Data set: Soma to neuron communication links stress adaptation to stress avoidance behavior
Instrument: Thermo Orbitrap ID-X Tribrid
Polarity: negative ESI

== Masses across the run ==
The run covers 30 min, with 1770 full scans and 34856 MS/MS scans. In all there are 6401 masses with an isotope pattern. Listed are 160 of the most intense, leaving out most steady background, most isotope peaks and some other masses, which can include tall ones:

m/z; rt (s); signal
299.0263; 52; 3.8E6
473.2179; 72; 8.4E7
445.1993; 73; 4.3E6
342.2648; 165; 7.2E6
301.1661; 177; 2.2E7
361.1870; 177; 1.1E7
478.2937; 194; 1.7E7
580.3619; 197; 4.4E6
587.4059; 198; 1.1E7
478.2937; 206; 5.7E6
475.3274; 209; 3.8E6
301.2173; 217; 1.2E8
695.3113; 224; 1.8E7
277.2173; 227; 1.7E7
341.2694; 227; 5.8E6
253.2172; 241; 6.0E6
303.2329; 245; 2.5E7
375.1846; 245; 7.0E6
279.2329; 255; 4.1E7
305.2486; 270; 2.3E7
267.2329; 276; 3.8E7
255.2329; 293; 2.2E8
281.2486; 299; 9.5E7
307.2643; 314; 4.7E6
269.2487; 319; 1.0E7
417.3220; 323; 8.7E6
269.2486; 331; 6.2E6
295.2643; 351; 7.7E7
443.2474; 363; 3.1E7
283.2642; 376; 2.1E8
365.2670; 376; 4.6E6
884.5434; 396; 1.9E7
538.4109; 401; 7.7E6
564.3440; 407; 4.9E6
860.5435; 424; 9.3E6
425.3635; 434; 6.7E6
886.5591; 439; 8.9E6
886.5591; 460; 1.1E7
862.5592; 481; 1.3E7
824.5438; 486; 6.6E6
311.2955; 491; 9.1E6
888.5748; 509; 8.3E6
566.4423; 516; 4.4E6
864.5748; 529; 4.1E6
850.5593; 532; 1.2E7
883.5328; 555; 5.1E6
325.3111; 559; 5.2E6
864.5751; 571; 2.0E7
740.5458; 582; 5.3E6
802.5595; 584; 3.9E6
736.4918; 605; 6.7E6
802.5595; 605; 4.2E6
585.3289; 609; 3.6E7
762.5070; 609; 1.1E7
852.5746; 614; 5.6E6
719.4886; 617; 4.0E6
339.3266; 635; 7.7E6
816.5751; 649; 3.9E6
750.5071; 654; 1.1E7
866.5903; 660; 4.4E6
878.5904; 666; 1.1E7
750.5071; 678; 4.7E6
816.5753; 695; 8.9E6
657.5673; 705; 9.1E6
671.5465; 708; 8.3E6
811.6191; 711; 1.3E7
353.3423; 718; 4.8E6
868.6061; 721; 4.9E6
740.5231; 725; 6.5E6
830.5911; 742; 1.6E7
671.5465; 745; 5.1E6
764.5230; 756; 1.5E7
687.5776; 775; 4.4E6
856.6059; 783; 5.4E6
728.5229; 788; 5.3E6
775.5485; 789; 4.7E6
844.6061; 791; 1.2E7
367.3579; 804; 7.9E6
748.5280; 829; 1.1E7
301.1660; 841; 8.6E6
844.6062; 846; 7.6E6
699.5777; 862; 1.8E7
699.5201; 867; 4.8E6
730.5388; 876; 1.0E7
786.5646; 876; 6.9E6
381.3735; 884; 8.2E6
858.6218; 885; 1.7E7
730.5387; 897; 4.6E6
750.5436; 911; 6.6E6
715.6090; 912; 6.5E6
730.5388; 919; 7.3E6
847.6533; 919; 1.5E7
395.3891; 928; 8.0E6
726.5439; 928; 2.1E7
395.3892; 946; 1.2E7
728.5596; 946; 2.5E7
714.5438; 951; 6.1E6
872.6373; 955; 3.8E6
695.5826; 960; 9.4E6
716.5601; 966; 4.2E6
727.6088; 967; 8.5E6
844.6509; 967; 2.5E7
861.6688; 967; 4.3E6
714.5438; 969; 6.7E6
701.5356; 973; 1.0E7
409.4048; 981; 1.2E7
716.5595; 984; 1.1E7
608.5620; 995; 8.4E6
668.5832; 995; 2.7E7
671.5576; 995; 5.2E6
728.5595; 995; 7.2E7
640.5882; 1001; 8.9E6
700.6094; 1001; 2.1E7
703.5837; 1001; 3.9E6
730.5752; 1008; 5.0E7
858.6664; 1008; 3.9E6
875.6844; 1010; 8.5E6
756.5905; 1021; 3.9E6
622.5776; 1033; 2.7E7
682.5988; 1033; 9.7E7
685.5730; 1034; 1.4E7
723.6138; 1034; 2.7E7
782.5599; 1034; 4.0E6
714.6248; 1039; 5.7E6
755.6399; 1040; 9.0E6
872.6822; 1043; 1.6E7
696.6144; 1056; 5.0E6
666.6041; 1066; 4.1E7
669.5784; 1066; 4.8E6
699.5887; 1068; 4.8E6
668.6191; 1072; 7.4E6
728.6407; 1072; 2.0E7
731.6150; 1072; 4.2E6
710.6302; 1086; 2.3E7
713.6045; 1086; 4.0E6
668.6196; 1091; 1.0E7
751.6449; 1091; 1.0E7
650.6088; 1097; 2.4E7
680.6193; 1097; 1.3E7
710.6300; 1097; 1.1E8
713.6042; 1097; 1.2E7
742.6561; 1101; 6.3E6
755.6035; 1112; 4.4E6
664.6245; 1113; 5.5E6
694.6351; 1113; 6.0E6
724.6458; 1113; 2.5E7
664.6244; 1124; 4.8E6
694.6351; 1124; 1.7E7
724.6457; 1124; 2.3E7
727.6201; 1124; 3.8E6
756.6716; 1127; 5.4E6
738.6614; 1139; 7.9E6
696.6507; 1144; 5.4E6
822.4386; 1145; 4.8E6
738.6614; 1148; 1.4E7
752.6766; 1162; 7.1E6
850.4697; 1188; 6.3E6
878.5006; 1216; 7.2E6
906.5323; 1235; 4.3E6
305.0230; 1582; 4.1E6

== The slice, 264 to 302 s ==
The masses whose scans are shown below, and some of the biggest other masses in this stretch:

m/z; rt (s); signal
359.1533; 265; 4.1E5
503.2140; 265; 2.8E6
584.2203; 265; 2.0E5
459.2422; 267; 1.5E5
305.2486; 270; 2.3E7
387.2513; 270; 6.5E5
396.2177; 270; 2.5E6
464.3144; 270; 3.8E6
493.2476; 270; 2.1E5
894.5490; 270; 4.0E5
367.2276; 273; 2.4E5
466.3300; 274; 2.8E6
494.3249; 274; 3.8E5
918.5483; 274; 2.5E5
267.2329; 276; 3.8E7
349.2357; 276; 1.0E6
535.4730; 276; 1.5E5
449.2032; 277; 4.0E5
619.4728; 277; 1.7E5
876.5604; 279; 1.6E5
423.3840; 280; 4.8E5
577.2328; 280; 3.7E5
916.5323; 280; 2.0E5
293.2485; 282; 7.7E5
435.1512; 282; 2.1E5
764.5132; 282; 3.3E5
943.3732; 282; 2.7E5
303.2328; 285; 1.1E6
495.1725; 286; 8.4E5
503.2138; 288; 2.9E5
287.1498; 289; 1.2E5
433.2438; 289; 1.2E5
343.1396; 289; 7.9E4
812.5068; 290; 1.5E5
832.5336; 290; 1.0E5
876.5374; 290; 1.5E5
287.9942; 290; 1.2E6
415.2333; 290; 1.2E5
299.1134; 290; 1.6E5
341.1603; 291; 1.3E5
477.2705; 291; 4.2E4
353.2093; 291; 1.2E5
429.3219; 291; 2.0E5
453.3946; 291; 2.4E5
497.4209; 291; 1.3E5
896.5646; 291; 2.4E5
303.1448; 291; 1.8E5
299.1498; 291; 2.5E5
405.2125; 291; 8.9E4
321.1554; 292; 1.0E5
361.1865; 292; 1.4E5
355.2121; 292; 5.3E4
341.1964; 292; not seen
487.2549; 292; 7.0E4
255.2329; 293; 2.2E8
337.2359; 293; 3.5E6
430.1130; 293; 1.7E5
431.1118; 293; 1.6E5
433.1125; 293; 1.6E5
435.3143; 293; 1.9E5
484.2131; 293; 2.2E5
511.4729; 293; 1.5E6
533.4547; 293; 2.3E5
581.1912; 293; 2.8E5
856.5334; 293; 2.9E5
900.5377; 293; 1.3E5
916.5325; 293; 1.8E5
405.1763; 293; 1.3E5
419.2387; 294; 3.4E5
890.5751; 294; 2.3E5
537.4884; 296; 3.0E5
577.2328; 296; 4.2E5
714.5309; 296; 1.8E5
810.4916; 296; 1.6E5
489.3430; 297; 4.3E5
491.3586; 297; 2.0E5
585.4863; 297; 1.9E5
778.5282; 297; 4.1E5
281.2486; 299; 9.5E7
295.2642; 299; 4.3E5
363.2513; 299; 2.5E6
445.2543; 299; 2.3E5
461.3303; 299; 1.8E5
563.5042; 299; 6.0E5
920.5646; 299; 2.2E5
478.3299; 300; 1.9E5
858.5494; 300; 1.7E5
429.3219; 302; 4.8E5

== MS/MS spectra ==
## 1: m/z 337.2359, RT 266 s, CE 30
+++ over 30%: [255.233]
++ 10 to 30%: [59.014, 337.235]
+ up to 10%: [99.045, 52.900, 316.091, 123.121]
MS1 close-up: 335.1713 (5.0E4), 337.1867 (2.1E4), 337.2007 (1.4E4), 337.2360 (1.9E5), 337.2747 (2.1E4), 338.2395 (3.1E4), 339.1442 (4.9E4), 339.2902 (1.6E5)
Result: Unknown.

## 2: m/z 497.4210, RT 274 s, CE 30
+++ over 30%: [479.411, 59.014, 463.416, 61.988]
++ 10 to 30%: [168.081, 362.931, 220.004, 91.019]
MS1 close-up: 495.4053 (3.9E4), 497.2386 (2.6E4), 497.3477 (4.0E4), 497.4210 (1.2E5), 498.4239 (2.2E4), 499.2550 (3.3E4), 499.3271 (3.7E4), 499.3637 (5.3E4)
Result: Composition C30H57O5-; not identified further. Confidence 0.93.
Peak assignments: m/z 59.014 C2H3O2-; m/z 479.411 C30H55O4- loss of H2O

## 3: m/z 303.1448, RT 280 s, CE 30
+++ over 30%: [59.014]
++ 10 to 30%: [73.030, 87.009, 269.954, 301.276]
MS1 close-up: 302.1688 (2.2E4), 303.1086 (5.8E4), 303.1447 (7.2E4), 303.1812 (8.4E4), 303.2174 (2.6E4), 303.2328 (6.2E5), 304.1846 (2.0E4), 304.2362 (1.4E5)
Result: Best ion formula, uncertain: C14H23O7-. Confidence 0.68. The spectrum may be mixed.
Peak assignments: m/z 59.014 C2H3O2-; m/z 73.030 C3H5O2-; m/z 87.009 C3H3O3-

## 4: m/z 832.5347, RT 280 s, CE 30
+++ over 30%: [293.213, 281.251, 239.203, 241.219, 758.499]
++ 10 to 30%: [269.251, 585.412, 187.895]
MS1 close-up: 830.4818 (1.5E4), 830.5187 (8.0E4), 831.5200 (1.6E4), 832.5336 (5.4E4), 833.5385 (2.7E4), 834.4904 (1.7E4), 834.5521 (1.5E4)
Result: Best ion formula, uncertain: C43H79NO12P-.

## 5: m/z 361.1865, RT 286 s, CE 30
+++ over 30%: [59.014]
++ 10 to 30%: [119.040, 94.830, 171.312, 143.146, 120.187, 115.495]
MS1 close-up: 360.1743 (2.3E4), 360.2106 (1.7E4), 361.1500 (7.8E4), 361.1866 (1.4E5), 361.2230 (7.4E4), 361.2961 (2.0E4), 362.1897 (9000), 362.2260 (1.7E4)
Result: Composition C17H29O8-; not identified further. Some main peaks are unassigned, so the spectrum may be mixed. The spectrum may be mixed.

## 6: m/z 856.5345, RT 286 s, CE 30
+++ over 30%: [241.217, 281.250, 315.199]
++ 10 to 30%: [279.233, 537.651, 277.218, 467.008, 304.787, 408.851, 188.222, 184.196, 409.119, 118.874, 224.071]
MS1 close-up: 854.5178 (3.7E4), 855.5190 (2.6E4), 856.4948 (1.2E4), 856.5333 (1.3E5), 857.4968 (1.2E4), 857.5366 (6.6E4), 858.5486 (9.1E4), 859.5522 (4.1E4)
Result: Best ion formula, uncertain: C45H79NO12P-. A better scan would help confirm this. Confidence 0.73.
Peak assignments: m/z 224.071 C14H10NO2-; m/z 241.217 C15H29O2-; m/z 277.218 C18H29O2-; m/z 279.233 C18H31O2-; m/z 315.199 C23H25N-•

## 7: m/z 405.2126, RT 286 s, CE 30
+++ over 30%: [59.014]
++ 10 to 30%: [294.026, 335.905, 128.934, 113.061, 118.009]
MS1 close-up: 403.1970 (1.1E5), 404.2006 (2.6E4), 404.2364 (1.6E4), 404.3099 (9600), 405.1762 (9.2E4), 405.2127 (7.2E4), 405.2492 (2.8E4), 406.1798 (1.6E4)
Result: Best ion formula, uncertain: C19H33O9-. Confidence 0.65. The spectrum may be mixed.
Peak assignments: m/z 59.014 C2H3O2-; m/z 113.061 C6H9O2-

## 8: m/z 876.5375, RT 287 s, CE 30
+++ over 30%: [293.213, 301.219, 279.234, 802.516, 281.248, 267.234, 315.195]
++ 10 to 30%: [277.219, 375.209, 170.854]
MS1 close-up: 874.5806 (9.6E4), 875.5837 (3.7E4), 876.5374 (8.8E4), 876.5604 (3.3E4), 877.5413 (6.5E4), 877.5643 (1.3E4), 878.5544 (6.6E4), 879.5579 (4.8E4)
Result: Best ion formula, uncertain: C48H79NO11P-. Confidence 0.64.
Peak assignments: m/z 267.234 C17H31O2-; m/z 281.248 C18H33O2-; m/z 315.195 C13H32O6P-; m/z 375.209 C22H32O3P-; m/z 802.516 C46H75O9P-•

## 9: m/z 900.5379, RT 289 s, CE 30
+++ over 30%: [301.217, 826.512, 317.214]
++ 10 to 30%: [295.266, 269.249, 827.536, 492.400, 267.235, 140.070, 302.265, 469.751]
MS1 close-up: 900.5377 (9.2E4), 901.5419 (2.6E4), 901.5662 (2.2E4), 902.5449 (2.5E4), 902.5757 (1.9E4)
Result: Best ion formula, uncertain: C50H79NO11P-. A better scan would help confirm this.

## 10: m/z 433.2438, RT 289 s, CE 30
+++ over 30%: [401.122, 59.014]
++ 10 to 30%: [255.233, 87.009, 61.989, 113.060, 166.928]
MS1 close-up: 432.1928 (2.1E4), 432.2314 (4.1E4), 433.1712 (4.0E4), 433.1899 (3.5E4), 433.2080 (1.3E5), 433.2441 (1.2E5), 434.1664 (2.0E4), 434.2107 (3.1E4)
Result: Best ion formula, uncertain: C21H37O9-. A better scan would help confirm this. Confidence 0.84. The spectrum may be mixed.
Peak assignments: m/z 59.014 C2H3O2-; m/z 87.009 C3H3O3-; m/z 113.060 C6H9O2-; m/z 255.233 C16H31O2- loss of C5H6O7

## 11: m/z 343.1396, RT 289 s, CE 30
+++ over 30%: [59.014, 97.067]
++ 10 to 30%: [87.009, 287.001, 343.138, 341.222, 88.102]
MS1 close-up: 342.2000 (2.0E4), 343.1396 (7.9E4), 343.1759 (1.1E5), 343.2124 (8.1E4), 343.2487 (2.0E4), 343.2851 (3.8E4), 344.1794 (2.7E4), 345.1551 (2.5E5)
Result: Best ion formula, uncertain: C16H23O8-. Confidence 0.65. The spectrum may be mixed.
Peak assignments: m/z 59.014 C2H3O2-; m/z 87.009 C3H3O3-; m/z 97.067 C6H9O-; m/z 343.138 precursor

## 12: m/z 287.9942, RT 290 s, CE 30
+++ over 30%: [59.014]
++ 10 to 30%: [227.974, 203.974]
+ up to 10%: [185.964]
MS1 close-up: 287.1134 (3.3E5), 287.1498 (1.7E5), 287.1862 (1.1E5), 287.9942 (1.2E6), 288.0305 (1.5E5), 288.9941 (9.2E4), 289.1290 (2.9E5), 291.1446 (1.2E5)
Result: Candidate ion formulas, none certain: C10H8Cl2N3O3-, score 0.27. Mass differences fit C2H4O2 to 227.974.

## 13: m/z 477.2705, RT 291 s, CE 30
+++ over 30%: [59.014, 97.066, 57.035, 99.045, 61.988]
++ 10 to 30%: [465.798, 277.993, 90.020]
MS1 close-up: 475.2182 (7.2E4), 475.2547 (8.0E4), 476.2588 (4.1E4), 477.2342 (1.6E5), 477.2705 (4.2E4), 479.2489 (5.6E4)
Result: Best ion formula, uncertain: C23H41O10-. Another ion of the same compound would help confirm this. Confidence 0.62. The spectrum may be mixed.
Peak assignments: m/z 57.035 C3H5O-; m/z 59.014 C2H3O2-; m/z 97.066 C6H9O-; m/z 99.045 C5H7O2-

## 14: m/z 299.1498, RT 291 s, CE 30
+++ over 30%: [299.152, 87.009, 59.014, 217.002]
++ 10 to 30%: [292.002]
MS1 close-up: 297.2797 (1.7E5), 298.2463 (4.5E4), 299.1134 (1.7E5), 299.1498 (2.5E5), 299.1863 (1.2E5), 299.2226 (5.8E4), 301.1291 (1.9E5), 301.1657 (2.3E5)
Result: Best ion formula, uncertain: C15H23O6-. A better scan would help confirm this. Confidence 0.82. The spectrum may be mixed.
Peak assignments: m/z 59.014 C2H3O2-; m/z 87.009 C3H3O3-; m/z 299.152 precursor

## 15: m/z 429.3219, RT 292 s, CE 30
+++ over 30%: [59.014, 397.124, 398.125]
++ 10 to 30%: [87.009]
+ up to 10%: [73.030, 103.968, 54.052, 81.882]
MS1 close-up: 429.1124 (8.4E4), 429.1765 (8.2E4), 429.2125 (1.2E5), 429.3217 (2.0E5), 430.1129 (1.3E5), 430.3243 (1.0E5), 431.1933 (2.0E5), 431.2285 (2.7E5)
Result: Best ion formula, uncertain: C24H45O6-. A better scan would help confirm this. Some main peaks are unassigned, so the spectrum may be mixed. The spectrum may be mixed.

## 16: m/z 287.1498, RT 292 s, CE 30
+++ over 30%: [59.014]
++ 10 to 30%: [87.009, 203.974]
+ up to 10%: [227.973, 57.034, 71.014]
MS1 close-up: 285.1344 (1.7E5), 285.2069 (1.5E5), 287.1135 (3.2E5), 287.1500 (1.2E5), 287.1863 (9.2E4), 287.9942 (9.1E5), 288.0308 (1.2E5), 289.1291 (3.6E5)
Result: Best ion formula, uncertain: C14H23O6-. Confidence 0.57. The spectrum may be mixed.
Peak assignments: m/z 57.034 C3H5O-; m/z 59.014 C2H3O2-; m/z 71.014 C3H3O2-; m/z 87.009 C3H3O3-

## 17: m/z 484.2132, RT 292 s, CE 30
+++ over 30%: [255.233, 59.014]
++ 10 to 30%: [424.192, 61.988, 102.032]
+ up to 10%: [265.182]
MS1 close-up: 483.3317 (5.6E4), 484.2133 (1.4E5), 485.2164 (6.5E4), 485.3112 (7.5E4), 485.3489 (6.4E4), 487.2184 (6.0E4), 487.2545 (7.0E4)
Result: Mass differences fit C2H4O2 to 424.192.

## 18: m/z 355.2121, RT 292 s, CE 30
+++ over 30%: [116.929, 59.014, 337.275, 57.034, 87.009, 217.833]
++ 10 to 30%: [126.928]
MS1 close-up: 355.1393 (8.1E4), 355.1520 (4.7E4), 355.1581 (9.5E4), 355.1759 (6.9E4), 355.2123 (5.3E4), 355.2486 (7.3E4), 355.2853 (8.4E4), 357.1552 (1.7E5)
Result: Composition C19H31O6-; not identified further. Another ion of the same compound would help confirm this. The spectrum may be mixed.

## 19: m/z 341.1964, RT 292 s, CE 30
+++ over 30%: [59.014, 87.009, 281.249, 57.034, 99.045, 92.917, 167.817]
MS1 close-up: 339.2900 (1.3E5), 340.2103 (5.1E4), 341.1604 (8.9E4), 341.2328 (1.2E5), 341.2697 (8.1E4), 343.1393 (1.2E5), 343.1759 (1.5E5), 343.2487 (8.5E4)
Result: Best ion formula, uncertain: C18H29O6-. Confidence 0.66.
Peak assignments: m/z 57.034 C3H5O-; m/z 59.014 C2H3O2-; m/z 87.009 C3H3O3-; m/z 99.045 C5H7O2-

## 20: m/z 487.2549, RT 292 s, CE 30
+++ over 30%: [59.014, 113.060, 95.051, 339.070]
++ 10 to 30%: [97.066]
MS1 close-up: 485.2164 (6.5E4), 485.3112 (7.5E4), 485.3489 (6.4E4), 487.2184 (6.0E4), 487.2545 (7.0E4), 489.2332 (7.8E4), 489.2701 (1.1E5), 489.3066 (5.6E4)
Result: Best ion formula, uncertain: C24H39O10-. Confidence 0.85.
Peak assignments: m/z 59.014 C2H3O2-; m/z 95.051 C6H7O-; m/z 97.066 C6H9O-; m/z 113.060 C6H9O2-

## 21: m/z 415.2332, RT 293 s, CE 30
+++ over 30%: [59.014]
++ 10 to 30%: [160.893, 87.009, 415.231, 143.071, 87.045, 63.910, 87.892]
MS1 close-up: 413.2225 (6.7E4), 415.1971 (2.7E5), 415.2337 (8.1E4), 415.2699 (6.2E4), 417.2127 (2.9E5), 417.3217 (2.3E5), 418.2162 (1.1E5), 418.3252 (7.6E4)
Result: Best ion formula, uncertain: C21H35O8-. Confidence 0.75. The spectrum may be mixed.
Peak assignments: m/z 59.014 C2H3O2-; m/z 87.009 C3H3O3-; m/z 87.045 C4H7O2-; m/z 143.071 C7H11O3-; m/z 415.231 precursor
Candidates for C20H34O6 [M+HCOO]-, with the chance of each: Platenolide II, CCC1CC(C)C(O)C=CC=CCC(C)OC(=O)CC(O)C(OC)C1O: 0.48; none of these: 0.52

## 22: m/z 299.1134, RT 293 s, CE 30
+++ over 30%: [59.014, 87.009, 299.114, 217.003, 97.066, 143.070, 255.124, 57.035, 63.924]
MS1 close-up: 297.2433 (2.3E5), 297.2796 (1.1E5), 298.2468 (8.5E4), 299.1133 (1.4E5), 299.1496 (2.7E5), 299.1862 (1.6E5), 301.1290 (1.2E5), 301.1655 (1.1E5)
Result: Composition C14H19O7-; not identified further. A better scan would help confirm this. Confidence 0.96. The spectrum may be mixed.
Peak assignments: m/z 57.035 C3H5O-; m/z 59.014 C2H3O2-; m/z 87.009 C3H3O3-; m/z 97.066 C6H9O-; m/z 255.124 C13H19O5- loss of CO2; m/z 299.114 precursor

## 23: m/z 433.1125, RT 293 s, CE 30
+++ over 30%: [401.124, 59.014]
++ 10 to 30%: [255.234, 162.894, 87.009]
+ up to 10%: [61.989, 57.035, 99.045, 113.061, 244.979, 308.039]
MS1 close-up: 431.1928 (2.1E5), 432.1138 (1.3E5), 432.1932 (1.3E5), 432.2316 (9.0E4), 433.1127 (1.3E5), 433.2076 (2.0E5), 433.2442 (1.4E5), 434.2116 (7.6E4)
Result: Candidate ion formulas, none certain: C15H22N4O9P-, score 0.31. The spectrum may be mixed.

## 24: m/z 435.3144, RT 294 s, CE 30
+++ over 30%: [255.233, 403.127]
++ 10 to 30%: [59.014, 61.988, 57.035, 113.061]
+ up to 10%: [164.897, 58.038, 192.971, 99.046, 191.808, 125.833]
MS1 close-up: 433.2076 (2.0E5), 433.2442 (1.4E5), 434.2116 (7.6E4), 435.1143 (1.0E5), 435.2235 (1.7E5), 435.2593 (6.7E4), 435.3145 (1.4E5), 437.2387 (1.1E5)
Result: No confident match or formula. The spectrum may be mixed.

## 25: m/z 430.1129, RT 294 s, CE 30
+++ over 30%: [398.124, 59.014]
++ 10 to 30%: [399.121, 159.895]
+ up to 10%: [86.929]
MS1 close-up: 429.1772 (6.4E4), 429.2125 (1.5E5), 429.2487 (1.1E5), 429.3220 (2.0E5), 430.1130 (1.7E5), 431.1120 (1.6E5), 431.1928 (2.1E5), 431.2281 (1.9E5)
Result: Candidate ion formulas, none certain: C21H25BrN3O2-, score 0.13. The spectrum may be mixed.

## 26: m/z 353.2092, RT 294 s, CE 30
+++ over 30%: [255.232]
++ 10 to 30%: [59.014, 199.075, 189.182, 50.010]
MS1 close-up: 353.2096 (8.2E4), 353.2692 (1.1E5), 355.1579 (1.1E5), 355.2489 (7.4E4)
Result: Mass differences fit H3PO4 to 255.232. The spectrum may be mixed.

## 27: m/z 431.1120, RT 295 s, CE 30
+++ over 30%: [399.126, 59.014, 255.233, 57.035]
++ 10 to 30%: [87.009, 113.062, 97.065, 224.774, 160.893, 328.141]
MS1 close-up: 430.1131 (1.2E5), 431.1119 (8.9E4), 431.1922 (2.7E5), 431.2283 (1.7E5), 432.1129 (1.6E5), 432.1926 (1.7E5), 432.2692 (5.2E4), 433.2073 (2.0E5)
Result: Unknown. The spectrum may be mixed.

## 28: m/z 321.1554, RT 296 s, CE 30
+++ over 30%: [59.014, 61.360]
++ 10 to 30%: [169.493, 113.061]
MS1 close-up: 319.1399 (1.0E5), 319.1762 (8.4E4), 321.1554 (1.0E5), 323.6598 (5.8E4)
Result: Composition C14H25O8-; not identified further. A better scan would help confirm this. Confidence 0.93.
Peak assignments: m/z 59.014 C2H3O2-; m/z 113.061 C6H9O2-

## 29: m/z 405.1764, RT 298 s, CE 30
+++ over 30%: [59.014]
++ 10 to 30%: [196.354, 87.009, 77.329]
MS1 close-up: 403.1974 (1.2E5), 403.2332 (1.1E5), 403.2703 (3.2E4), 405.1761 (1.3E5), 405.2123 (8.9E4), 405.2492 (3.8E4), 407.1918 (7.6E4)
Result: Composition C18H29O10-; not identified further. Confidence 0.97.
Peak assignments: m/z 59.014 C2H3O2-; m/z 87.009 C3H3O3-

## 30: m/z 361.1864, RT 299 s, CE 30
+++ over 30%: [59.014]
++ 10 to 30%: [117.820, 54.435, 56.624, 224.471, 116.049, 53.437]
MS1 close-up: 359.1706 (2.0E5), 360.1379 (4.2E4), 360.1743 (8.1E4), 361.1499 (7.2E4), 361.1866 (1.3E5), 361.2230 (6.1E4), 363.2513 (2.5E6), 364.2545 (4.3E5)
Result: Composition C17H29O8-; not identified further. A better scan would help confirm this. Confidence 0.98. The spectrum may be mixed.
Peak assignments: m/z 59.014 C2H3O2-

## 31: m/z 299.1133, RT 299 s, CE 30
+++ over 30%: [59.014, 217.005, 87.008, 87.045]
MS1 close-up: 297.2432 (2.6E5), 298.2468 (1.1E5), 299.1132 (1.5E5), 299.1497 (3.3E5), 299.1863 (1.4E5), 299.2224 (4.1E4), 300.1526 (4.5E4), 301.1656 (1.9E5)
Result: Composition C14H19O7-; not identified further. Confidence 0.98.
Peak assignments: m/z 59.014 C2H3O2-; m/z 87.008 C3H3O3-; m/z 87.045 C4H7O2-

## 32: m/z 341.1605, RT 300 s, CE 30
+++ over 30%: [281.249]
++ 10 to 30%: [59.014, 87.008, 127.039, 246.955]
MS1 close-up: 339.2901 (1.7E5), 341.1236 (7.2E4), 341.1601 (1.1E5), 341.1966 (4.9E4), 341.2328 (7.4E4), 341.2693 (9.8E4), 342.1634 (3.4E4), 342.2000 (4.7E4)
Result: Best ion formula, uncertain: C17H25O7-. A better scan would help confirm this. The spectrum may be mixed.

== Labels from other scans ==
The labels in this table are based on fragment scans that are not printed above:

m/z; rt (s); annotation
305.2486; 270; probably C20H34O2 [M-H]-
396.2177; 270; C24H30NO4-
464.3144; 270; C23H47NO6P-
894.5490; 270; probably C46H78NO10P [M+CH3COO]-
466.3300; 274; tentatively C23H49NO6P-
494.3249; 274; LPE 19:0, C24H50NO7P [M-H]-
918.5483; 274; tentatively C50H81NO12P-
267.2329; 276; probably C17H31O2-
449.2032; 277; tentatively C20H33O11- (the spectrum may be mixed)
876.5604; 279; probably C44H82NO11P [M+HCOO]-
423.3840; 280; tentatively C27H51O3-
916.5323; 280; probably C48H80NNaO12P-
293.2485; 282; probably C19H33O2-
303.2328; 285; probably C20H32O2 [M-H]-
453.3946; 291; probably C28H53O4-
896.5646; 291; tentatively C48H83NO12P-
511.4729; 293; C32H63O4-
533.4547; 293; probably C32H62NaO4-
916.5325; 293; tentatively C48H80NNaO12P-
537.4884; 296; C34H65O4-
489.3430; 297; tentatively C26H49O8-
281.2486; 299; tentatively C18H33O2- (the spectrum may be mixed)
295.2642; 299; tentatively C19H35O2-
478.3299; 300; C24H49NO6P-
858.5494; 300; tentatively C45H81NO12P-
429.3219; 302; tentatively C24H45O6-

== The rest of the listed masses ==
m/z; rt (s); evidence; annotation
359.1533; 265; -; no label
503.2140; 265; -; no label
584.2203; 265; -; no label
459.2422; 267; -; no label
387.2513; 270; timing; probably [M-H+CH3COONa]- of the molecule that gives 305.2486 (C20H34O2)
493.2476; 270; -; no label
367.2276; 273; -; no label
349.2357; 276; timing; probably [M-H+CH3COONa]- of the molecule that gives 267.2329 (C17H32O2)
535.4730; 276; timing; probably [2M-H]- of the molecule that gives 267.2329 (C17H32O2)
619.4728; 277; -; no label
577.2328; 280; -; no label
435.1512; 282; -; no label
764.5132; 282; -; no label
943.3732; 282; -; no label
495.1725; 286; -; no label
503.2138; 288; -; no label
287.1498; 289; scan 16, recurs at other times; tentatively C14H23O6- (the spectrum may be mixed) (perhaps background, or a peak's tail)
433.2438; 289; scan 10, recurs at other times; tentatively C21H37O9- (the spectrum may be mixed) (perhaps background, or a peak's tail)
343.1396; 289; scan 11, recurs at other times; tentatively C16H23O8- (the spectrum may be mixed) (perhaps background, or a peak's tail)
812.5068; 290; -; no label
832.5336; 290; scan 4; tentatively C43H79NO12P-
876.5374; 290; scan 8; tentatively C48H79NO11P-
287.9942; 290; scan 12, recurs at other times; no label (perhaps background, or a peak's tail)
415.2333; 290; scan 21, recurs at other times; tentatively C21H35O8- (the spectrum may be mixed) (perhaps background, or a peak's tail)
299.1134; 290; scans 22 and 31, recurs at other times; probably C14H19O7- (the spectrum may be mixed) (perhaps background, or a peak's tail)
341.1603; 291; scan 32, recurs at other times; tentatively C17H25O7- (the spectrum may be mixed) (perhaps background, or a peak's tail)
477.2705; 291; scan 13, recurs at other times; tentatively C23H41O10- (the spectrum may be mixed) (perhaps background, or a peak's tail)
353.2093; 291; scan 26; no label
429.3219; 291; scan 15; tentatively C24H45O6- (the spectrum may be mixed)
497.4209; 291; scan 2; C30H57O5-
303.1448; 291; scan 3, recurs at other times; tentatively C14H23O7- (the spectrum may be mixed) (perhaps background, or a peak's tail)
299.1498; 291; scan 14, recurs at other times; tentatively C15H23O6- (the spectrum may be mixed) (perhaps background, or a peak's tail)
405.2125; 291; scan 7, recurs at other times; tentatively C19H33O9- (the spectrum may be mixed) (perhaps background, or a peak's tail)
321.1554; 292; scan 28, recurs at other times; probably C14H25O8- (perhaps background, or a peak's tail)
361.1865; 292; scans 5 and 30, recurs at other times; probably C17H29O8- (the spectrum may be mixed) (perhaps background, or a peak's tail)
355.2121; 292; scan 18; probably C19H31O6- (the spectrum may be mixed)
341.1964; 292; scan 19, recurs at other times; tentatively C18H29O6- (not in the survey scan, so doubtful) (perhaps background, or a peak's tail)
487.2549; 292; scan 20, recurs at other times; tentatively C24H39O10- (perhaps background, or a peak's tail)
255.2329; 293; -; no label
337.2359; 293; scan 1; no label
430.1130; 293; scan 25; no label
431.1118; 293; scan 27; no label
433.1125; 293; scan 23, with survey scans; probably an isotope peak of 431.1118
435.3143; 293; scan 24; no label
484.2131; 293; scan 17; no label
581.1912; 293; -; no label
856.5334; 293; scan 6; tentatively C45H79NO12P-
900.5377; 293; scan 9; tentatively C50H79NO11P-
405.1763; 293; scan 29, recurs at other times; C18H29O10- (perhaps background, or a peak's tail)
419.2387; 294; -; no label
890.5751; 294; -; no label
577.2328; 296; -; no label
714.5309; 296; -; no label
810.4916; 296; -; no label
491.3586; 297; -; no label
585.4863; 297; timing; probably [2M+Na-2H]- of the molecule that gives 281.2486 (tentatively C18H34O2)
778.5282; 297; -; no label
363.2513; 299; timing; probably [M-H+CH3COONa]- of the molecule that gives 281.2486 (tentatively C18H34O2)
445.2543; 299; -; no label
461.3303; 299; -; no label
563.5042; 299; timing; probably [2M-H]- of the molecule that gives 281.2486 (tentatively C18H34O2)
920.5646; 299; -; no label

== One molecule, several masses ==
- At 270 s, 2 masses probably come from one molecule, C20H34O2: 305.2486 [M-H]- and 387.2513 [M-H+CH3COONa]-.
- At 276 s, 3 masses probably come from one molecule, C17H32O2: 267.2329 [M-H]-, 349.2357 [M-H+CH3COONa]- and 535.4730 [2M-H]-.
- At 299 s, 4 masses probably come from one molecule, C18H34O2: 281.2486 [M-H]-, 363.2513 [M-H+CH3COONa]-, 563.5042 [2M-H]- and 585.4863 [2M+Na-2H]-.